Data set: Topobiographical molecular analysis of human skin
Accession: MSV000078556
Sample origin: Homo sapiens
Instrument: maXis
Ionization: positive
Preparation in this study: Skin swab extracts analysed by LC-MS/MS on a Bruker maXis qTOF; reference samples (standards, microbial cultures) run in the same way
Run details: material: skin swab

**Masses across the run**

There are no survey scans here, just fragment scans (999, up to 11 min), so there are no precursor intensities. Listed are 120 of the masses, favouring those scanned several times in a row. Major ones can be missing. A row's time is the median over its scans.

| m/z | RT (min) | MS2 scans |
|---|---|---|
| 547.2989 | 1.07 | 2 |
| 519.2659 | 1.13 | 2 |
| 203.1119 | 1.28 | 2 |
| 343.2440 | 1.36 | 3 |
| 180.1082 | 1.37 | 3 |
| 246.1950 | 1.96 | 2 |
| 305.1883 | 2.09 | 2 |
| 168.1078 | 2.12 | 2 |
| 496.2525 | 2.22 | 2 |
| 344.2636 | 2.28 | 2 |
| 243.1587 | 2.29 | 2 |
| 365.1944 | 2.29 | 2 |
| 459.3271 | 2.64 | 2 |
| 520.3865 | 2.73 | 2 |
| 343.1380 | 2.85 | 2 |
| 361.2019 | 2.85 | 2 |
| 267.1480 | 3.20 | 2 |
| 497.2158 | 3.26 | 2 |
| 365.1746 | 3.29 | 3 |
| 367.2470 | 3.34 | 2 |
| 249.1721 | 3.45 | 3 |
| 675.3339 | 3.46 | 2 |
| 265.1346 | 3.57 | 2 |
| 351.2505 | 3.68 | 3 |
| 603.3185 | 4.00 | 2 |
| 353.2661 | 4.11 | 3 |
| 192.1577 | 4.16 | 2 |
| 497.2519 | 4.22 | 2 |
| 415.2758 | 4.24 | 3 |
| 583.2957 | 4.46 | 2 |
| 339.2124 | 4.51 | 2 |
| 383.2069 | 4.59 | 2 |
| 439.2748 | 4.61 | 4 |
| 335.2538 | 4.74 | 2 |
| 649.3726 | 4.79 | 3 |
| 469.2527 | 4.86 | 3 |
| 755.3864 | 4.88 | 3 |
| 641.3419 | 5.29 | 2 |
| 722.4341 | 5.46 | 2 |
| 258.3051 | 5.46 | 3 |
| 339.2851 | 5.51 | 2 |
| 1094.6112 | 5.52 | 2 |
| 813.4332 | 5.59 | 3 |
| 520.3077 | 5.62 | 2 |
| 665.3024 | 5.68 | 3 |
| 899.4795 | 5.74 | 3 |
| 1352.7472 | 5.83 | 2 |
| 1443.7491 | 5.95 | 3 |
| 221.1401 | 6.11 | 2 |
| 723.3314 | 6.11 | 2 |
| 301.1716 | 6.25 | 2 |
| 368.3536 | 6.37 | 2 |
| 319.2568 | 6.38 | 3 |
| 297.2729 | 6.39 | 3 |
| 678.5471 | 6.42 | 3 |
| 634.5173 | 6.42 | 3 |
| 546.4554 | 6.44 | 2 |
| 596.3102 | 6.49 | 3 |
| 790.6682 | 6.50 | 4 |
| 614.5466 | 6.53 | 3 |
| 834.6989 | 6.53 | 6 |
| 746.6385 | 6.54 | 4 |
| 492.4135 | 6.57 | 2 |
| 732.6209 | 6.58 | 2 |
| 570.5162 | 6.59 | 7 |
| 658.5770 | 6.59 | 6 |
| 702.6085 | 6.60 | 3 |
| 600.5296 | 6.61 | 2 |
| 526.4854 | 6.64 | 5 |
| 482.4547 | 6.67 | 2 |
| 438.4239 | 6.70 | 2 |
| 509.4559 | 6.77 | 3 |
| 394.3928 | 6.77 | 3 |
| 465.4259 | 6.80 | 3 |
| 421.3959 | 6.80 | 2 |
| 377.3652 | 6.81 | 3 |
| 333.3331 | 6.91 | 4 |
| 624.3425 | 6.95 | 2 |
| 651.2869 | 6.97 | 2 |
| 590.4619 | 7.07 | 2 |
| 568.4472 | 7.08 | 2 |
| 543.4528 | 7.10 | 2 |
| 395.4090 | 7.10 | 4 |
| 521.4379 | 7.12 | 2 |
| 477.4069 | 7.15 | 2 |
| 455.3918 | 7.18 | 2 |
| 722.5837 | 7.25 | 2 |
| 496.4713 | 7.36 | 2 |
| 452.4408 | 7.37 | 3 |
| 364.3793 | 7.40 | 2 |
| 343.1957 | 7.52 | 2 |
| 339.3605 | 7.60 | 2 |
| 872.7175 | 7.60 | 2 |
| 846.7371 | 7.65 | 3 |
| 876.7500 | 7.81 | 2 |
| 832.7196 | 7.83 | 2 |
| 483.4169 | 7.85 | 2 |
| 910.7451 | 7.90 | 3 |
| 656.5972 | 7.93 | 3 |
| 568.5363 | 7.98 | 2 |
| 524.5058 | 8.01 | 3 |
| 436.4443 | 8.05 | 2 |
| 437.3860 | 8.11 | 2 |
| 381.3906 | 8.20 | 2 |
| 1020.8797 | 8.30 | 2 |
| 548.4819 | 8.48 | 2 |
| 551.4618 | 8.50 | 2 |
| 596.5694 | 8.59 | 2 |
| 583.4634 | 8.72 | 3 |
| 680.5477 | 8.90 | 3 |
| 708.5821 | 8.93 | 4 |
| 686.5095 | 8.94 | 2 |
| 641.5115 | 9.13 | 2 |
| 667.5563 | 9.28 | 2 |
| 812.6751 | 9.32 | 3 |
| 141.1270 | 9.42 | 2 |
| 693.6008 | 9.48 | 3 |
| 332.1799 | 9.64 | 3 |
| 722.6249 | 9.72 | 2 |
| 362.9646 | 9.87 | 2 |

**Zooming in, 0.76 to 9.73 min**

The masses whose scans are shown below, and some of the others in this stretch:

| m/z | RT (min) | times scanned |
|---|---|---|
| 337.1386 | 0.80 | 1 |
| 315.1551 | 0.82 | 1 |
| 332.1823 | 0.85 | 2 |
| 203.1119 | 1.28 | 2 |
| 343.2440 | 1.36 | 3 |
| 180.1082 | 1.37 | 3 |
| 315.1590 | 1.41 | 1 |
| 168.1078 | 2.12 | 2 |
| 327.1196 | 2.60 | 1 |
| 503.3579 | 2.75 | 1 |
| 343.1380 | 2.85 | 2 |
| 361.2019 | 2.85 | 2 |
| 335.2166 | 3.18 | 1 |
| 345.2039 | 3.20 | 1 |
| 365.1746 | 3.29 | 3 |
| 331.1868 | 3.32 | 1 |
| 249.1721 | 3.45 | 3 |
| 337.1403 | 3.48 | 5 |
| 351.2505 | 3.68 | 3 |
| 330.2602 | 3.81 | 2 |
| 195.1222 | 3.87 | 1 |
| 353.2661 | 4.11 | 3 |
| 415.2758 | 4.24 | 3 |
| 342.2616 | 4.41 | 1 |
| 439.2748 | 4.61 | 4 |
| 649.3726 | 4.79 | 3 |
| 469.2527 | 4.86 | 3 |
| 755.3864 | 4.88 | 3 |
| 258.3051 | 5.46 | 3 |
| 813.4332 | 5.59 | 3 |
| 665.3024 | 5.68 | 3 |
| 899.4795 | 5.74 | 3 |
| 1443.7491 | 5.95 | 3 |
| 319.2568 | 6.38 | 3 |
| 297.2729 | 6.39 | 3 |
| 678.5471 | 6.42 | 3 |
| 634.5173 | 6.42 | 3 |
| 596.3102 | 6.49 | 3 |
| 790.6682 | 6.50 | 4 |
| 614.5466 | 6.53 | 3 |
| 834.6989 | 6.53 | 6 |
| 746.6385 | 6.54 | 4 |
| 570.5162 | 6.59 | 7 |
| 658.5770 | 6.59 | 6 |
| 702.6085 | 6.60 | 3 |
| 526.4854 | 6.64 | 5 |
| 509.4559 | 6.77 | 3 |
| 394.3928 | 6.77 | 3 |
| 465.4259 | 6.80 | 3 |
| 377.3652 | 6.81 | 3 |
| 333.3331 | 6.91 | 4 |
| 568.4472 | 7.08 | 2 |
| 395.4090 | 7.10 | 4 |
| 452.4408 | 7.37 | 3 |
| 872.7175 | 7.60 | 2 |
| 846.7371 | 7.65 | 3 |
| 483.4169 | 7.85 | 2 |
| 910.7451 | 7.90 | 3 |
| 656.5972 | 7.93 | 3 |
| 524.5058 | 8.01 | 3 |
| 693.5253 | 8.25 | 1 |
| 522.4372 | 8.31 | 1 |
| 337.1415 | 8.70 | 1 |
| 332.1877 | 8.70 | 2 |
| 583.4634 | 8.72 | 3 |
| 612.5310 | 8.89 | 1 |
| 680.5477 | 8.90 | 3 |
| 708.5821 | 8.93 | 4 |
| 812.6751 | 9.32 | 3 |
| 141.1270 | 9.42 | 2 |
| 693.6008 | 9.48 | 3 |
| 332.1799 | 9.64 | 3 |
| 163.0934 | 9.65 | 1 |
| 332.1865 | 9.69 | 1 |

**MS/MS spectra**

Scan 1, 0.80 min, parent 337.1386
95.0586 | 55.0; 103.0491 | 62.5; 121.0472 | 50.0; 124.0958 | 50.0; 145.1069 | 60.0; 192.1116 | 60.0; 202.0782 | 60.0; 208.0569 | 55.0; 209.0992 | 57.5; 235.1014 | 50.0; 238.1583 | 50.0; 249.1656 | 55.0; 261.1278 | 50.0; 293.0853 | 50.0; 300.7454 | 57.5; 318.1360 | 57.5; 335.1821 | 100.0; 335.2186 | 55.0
Ion formula probably C19H22NaO4+. This ion alone may not settle the call.

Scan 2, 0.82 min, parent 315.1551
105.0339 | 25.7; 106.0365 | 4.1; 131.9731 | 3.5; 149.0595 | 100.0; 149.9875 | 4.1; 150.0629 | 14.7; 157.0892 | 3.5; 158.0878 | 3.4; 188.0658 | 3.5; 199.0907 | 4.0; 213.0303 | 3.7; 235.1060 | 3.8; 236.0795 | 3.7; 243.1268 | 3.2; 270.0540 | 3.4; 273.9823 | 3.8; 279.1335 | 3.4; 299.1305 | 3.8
Ion formula probably C17H24NaO4+.
Fragment ions:
  105.0339: C7H5O+
  149.0595: C9H9O2+
Chance of each structure for C17H24O4 [M+Na]+:
  2-octanoyloxyethyl benzoate, CCCCCCCC(=O)OCCOC(=O)c1ccccc1, p=0.19
  2-(2-ethylhexanoyloxy)ethyl benzoate, CCCCC(CC)C(=O)OCCOC(=O)c1ccccc1, p=0.05
  other, p=0.76

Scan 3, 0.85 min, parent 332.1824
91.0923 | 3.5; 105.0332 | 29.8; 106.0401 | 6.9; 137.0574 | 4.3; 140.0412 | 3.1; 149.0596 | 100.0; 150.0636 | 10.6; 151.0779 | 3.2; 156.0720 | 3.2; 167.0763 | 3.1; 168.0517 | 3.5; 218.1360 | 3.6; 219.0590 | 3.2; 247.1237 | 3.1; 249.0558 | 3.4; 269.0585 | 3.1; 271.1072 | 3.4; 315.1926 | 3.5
Ion formula probably C19H26NO4+. This scan alone may not settle the call.
Fragment ions:
  105.0332: C7H5O+
  137.0574: C8H9O2+
  149.0596: C9H9O2+

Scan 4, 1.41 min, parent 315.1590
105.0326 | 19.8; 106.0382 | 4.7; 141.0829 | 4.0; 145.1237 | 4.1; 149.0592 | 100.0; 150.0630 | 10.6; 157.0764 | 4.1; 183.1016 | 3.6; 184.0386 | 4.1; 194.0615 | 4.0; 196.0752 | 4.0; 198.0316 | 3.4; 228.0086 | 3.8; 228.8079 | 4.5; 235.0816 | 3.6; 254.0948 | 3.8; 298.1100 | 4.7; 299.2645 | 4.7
Ion formula probably C19H23O4+. This scan alone may not settle the call.
Fragment ions:
  105.0326: C7H5O+
  149.0592: C9H9O2+
Chance of each structure for C19H22O4 [M+H]+:
  2-(4-butoxyphenoxy)ethyl benzoate, CCCCOc1ccc(OCCOC(=O)c2ccccc2)cc1, p=0.09
  2-[1-(4-ethylphenoxy)ethoxy]ethyl benzoate, CCc1ccc(OC(C)OCCOC(=O)c2ccccc2)cc1, p=0.03
  2-[2-(1-phenylethoxy)ethoxy]ethyl benzoate, CC(OCCOCCOC(=O)c1ccccc1)c1ccccc1, p=0.03
  other, p=0.85

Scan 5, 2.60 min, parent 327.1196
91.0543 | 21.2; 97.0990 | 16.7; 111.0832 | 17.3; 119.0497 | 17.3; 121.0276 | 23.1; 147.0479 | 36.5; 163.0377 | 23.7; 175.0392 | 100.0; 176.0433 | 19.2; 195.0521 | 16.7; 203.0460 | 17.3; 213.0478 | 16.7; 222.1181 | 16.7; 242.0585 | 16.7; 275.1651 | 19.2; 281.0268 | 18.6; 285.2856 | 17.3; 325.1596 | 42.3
Ion formula probably C19H19O5+. This scan alone may not settle the call.

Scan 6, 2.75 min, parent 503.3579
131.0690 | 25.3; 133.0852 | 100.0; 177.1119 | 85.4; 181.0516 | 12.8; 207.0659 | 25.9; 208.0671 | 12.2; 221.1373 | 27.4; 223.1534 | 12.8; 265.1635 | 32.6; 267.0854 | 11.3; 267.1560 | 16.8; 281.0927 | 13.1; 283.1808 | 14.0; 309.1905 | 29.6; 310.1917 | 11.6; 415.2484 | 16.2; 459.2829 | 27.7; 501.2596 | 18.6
Ion formula probably C27H51O8+.
Fragment ions:
  131.0690: C6H11O3+
  207.0659: C11H11O4+
  223.1534: C10H23O5+
  265.1635: C12H25O6+
  267.1560: C15H23O4+
  309.1905: C14H29O7+

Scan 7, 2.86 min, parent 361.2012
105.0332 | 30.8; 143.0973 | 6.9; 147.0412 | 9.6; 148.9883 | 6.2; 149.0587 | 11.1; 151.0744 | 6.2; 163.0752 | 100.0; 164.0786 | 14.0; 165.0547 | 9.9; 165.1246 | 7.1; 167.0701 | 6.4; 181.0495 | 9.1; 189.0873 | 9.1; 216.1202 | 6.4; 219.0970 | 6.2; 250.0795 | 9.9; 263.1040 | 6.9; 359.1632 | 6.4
Ion formula probably C21H29O5+.
Fragment ions:
  105.0332: C7H5O+
  149.0587: C9H9O2+
  151.0744: C9H11O2+
  163.0752: C10H11O2+
  165.0547: C9H9O3+
  165.1246: C11H17O+
  167.0701: C9H11O3+
  181.0495: C9H9O4+
  263.1040: C18H15O2+

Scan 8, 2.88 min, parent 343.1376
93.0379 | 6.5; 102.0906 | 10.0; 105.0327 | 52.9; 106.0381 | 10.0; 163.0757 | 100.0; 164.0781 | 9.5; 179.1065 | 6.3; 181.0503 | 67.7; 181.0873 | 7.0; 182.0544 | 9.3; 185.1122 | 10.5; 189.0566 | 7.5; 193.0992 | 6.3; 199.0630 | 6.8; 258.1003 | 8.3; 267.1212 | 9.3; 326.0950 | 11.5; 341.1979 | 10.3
Ion formula probably C17H19N4O4+. This scan alone may not settle the call.
Fragment ions:
  102.0906: C5H12NO+
  105.0327: C7H5O+
  163.0757: C10H11O2+
  179.1065: C11H15O2+
  193.0992: C15H13+
  267.1212: C15H15N4O+ (C2H4O3 lost)

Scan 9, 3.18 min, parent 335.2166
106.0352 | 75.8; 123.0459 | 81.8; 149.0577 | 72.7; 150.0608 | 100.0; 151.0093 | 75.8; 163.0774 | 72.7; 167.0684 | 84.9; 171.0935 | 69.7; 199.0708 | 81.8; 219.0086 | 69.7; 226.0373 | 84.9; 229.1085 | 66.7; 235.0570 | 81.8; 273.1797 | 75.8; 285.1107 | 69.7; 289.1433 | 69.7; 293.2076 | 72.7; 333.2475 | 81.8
Ion formula probably C18H32NaO4+. This ion alone may not settle the call.

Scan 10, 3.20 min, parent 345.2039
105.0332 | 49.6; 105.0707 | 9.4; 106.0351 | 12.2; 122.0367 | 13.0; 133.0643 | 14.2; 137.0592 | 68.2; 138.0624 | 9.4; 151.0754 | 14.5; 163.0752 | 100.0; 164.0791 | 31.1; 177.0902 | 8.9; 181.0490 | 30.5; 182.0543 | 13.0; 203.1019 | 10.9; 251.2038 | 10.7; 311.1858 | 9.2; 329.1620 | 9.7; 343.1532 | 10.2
Ion formula probably C21H29O4+. This scan alone may not settle the call.
Fragment ions:
  105.0332: C7H5O+
  105.0707: C8H9+
  133.0643: C9H9O+
  137.0592: C8H9O2+
  151.0754: C9H11O2+
  163.0752: C10H11O2+
  177.0902: C11H13O2+
  181.0490: C9H9O4+

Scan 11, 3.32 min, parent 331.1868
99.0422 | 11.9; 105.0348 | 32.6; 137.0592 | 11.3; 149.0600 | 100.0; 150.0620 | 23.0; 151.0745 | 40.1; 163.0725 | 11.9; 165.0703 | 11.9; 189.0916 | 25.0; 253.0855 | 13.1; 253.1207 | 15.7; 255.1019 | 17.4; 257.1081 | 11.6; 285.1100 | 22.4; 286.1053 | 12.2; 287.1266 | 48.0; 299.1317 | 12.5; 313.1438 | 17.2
Ion formula probably C20H27O4+. This scan alone may not settle the call.
Fragment ions:
  99.0422: C5H7O2+
  105.0348: C7H5O+
  137.0592: C8H9O2+
  149.0600: C9H9O2+
  151.0745: C9H11O2+
  163.0725: C10H11O2+
  165.0703: C13H9+
  189.0916: C12H13O2+
  253.1207: C17H17O2+
  287.1266: C17H19O4+ (C3H8 lost)

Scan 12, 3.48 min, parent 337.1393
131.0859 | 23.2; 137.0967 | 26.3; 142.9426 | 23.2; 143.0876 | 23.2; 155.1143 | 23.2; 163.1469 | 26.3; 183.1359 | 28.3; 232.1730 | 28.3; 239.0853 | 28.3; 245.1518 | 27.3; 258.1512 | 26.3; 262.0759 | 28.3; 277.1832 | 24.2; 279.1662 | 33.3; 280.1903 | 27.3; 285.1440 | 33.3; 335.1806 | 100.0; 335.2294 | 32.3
Ion formula probably C19H22NaO4+. This ion alone may not settle the call.

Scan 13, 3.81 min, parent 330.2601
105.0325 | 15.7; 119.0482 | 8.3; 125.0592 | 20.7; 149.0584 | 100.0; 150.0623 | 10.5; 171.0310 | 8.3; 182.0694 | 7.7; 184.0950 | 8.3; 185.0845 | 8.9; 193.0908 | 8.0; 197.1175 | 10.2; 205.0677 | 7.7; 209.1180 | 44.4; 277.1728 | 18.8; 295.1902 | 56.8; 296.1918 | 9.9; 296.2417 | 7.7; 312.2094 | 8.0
Ion formula probably C18H36NO4+. This scan alone may not settle the call. Much of the strong signal is not assigned to this ion.

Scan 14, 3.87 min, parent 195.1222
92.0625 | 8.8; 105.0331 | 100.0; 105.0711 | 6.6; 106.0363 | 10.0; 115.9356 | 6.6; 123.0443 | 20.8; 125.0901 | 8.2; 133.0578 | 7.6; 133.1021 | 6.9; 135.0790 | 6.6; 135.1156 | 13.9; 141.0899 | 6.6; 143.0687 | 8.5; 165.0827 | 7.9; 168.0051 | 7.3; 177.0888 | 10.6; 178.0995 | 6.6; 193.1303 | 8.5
Ion formula probably C8H19O5+. Possibly formed in the source.

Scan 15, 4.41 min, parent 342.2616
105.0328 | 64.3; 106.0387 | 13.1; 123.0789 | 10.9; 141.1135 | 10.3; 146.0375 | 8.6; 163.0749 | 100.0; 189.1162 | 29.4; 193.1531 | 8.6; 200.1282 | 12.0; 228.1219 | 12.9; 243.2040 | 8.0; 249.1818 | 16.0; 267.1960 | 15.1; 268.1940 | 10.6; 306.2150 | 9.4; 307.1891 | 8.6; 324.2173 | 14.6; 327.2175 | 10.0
Ion formula probably C19H36NO4+. This scan alone may not settle the call.
Fragment ions:
  105.0328: C7H5O+
  123.0789: C8H11O+
  163.0749: C10H11O2+
  200.1282: C10H18NO3+
  228.1219: C11H18NO4+
  249.1818: C16H25O2+
  267.1960: C16H27O3+ (C3H9NO lost)

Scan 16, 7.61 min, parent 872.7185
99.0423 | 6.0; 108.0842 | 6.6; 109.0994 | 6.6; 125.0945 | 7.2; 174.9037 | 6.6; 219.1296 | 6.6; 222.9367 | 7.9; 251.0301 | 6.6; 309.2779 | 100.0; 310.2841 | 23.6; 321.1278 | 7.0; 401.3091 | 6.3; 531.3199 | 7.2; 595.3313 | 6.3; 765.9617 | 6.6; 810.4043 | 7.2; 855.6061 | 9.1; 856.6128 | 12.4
Ion formula probably C50H98NO10+.
Fragment ions:
  99.0423: C5H7O2+
  109.0994: C8H13+
  125.0945: C8H13O+
  309.2779: C20H37O2+
Chance of each structure for C50H94O10 [M+NH4]+:
  CCCCCCCCC=CCCCCCCCC(=O)OCCOCCOCCOCCOCCOCCOCCOC(=O)CCCCCCCC=CCCCCCCCC, p=0.18
  other, p=0.82

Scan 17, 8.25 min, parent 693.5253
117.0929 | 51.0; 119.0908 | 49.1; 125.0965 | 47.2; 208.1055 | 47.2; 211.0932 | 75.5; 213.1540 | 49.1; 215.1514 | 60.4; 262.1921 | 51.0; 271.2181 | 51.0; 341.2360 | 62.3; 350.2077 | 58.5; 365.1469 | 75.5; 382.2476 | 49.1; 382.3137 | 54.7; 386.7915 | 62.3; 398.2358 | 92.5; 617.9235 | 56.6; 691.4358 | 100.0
Ion formula probably C39H74NaO8+. This ion alone may not settle the call.

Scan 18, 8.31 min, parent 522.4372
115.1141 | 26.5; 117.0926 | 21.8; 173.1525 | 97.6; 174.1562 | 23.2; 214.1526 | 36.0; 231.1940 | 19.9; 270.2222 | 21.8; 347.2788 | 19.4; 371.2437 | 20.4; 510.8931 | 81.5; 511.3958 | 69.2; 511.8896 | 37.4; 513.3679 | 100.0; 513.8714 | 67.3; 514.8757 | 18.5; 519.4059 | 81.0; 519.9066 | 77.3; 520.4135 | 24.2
Ion formula probably C28H60NO7+. This scan alone may not settle the call. Much of the strong signal is not assigned to this ion.

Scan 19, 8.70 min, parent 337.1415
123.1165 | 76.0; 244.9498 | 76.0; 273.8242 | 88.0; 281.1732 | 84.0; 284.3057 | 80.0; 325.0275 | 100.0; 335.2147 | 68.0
Ion formula probably C19H22NaO4+. This ion alone may not settle the call.

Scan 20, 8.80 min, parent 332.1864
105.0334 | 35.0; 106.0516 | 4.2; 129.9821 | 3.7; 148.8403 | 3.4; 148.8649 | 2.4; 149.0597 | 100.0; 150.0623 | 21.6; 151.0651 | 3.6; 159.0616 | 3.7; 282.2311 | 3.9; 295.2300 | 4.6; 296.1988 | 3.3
Ion formula probably C19H26NO4+. This scan alone may not settle the call.
Fragment ions:
  105.0334: C7H5O+
  149.0597: C9H9O2+

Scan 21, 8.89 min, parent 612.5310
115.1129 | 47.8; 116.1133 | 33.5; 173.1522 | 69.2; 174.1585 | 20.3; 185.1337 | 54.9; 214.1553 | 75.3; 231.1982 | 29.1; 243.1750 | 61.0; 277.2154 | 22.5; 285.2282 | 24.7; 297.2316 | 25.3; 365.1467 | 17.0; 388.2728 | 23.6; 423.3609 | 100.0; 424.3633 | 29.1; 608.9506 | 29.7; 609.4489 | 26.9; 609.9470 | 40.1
Ion formula probably C40H70NO3+.
Fragment ions:
  115.1129: C7H15O+
  173.1522: C10H21O2+
  243.1750: C17H23O+
  277.2154: C18H29O2+
  423.3609: C30H47O+

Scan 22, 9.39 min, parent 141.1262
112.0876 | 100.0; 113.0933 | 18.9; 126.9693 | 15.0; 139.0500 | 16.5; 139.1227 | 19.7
Ion formula probably C9H17O+.
Chance of each structure for C9H18O2 [M+H-H2O]+:
  Ethyl heptanoate, CCCCCCC(=O)OCC, p=0.15
  other, p=0.85

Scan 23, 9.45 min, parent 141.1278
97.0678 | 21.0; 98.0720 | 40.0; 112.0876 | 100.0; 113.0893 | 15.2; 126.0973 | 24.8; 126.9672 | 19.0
C9H17O+; most likely C9H16O as [M+H]+. No structure assigned.
Chance of each structure for C9H16O [M+H]+:
  3-nonen-2-one, CCCCCC=CC(C)=O, p=0.29
  2-Nonenal, CCCCCCC=CC=O, p=0.06
  other, p=0.65

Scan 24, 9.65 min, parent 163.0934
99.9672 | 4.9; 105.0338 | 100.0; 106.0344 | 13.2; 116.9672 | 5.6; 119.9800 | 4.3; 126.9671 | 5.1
Ion formula probably C6H12N4Na+. This ion alone may not settle the call. Much of the strong signal is not assigned to this ion.

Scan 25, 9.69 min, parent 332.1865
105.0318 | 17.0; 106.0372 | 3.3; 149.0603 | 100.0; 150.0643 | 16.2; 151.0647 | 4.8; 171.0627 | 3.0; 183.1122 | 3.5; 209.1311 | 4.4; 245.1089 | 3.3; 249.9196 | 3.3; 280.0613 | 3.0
Ion formula probably C19H26NO4+. This scan alone may not settle the call.
Fragment ions:
  105.0318: C7H5O+
  149.0603: C9H9O2+
  209.1311: C16H17+

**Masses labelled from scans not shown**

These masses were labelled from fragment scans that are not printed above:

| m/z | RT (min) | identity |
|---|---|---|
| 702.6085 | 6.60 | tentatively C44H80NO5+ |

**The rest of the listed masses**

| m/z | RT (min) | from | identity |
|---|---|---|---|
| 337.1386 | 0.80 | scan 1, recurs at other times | tentatively C19H22NaO4+ (perhaps background, or a peak's tail) |
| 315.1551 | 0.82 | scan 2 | tentatively C17H24NaO4+ |
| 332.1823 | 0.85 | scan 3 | tentatively C19H26NO4+ |
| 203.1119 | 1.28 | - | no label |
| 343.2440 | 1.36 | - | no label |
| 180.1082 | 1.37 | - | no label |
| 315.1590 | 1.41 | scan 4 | tentatively C19H23O4+ |
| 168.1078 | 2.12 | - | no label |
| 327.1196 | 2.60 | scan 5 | tentatively C19H19O5+ |
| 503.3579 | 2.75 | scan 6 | tentatively C27H51O8+ |
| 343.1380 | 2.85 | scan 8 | tentatively C17H19N4O4+ |
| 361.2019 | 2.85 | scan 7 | tentatively C21H29O5+ |
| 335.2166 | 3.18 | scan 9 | tentatively C18H32NaO4+ |
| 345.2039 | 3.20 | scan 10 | tentatively C21H29O4+ |
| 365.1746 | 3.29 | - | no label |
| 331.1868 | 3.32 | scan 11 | tentatively C20H27O4+ |
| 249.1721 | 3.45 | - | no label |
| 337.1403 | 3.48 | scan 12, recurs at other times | tentatively C19H22NaO4+ (perhaps background, or a peak's tail) |
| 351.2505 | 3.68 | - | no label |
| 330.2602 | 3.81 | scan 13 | tentatively C18H36NO4+ (the spectrum may be mixed) |
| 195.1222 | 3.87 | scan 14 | tentatively C8H19O5+ |
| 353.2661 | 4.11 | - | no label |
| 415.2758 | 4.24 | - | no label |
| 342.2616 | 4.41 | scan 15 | tentatively C19H36NO4+ |
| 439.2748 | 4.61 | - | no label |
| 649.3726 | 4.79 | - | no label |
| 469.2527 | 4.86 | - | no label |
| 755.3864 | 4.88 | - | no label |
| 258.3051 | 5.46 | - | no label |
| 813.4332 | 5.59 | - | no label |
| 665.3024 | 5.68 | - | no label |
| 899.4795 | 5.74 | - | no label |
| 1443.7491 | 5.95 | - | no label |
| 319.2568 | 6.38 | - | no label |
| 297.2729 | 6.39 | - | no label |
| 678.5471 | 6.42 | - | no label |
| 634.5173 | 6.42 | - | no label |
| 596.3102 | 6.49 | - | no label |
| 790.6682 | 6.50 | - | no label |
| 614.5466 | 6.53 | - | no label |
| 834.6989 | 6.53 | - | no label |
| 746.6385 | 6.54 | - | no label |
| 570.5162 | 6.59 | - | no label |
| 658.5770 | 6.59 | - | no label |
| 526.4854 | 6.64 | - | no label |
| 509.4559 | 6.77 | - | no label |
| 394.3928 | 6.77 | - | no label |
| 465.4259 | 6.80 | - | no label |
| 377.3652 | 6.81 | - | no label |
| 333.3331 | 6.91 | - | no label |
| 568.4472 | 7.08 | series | probably a PEG-type polymer or detergent, one of a series 44.026 Da apart in neutral mass |
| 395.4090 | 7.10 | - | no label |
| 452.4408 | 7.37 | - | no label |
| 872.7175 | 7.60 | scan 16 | tentatively C50H98NO10+, in a PEG-type series, so probably a contaminant |
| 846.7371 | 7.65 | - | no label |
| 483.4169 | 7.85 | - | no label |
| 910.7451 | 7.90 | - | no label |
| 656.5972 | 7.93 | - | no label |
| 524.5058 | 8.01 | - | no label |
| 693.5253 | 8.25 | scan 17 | tentatively C39H74NaO8+ |
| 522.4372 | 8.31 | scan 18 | tentatively C28H60NO7+ (the spectrum may be mixed) |
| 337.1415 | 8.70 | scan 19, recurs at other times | tentatively C19H22NaO4+ (perhaps background, or a peak's tail) |
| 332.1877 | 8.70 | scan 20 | tentatively C19H26NO4+ |
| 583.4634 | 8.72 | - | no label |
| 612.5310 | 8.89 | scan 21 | tentatively C40H70NO3+ |
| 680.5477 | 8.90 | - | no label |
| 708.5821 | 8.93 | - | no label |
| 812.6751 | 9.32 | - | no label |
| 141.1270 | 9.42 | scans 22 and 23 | probably C9H16O [M+H]+ |
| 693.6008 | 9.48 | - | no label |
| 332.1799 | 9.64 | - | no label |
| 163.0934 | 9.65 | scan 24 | tentatively C6H12N4Na+ (the spectrum may be mixed) |
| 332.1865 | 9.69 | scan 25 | tentatively C19H26NO4+ |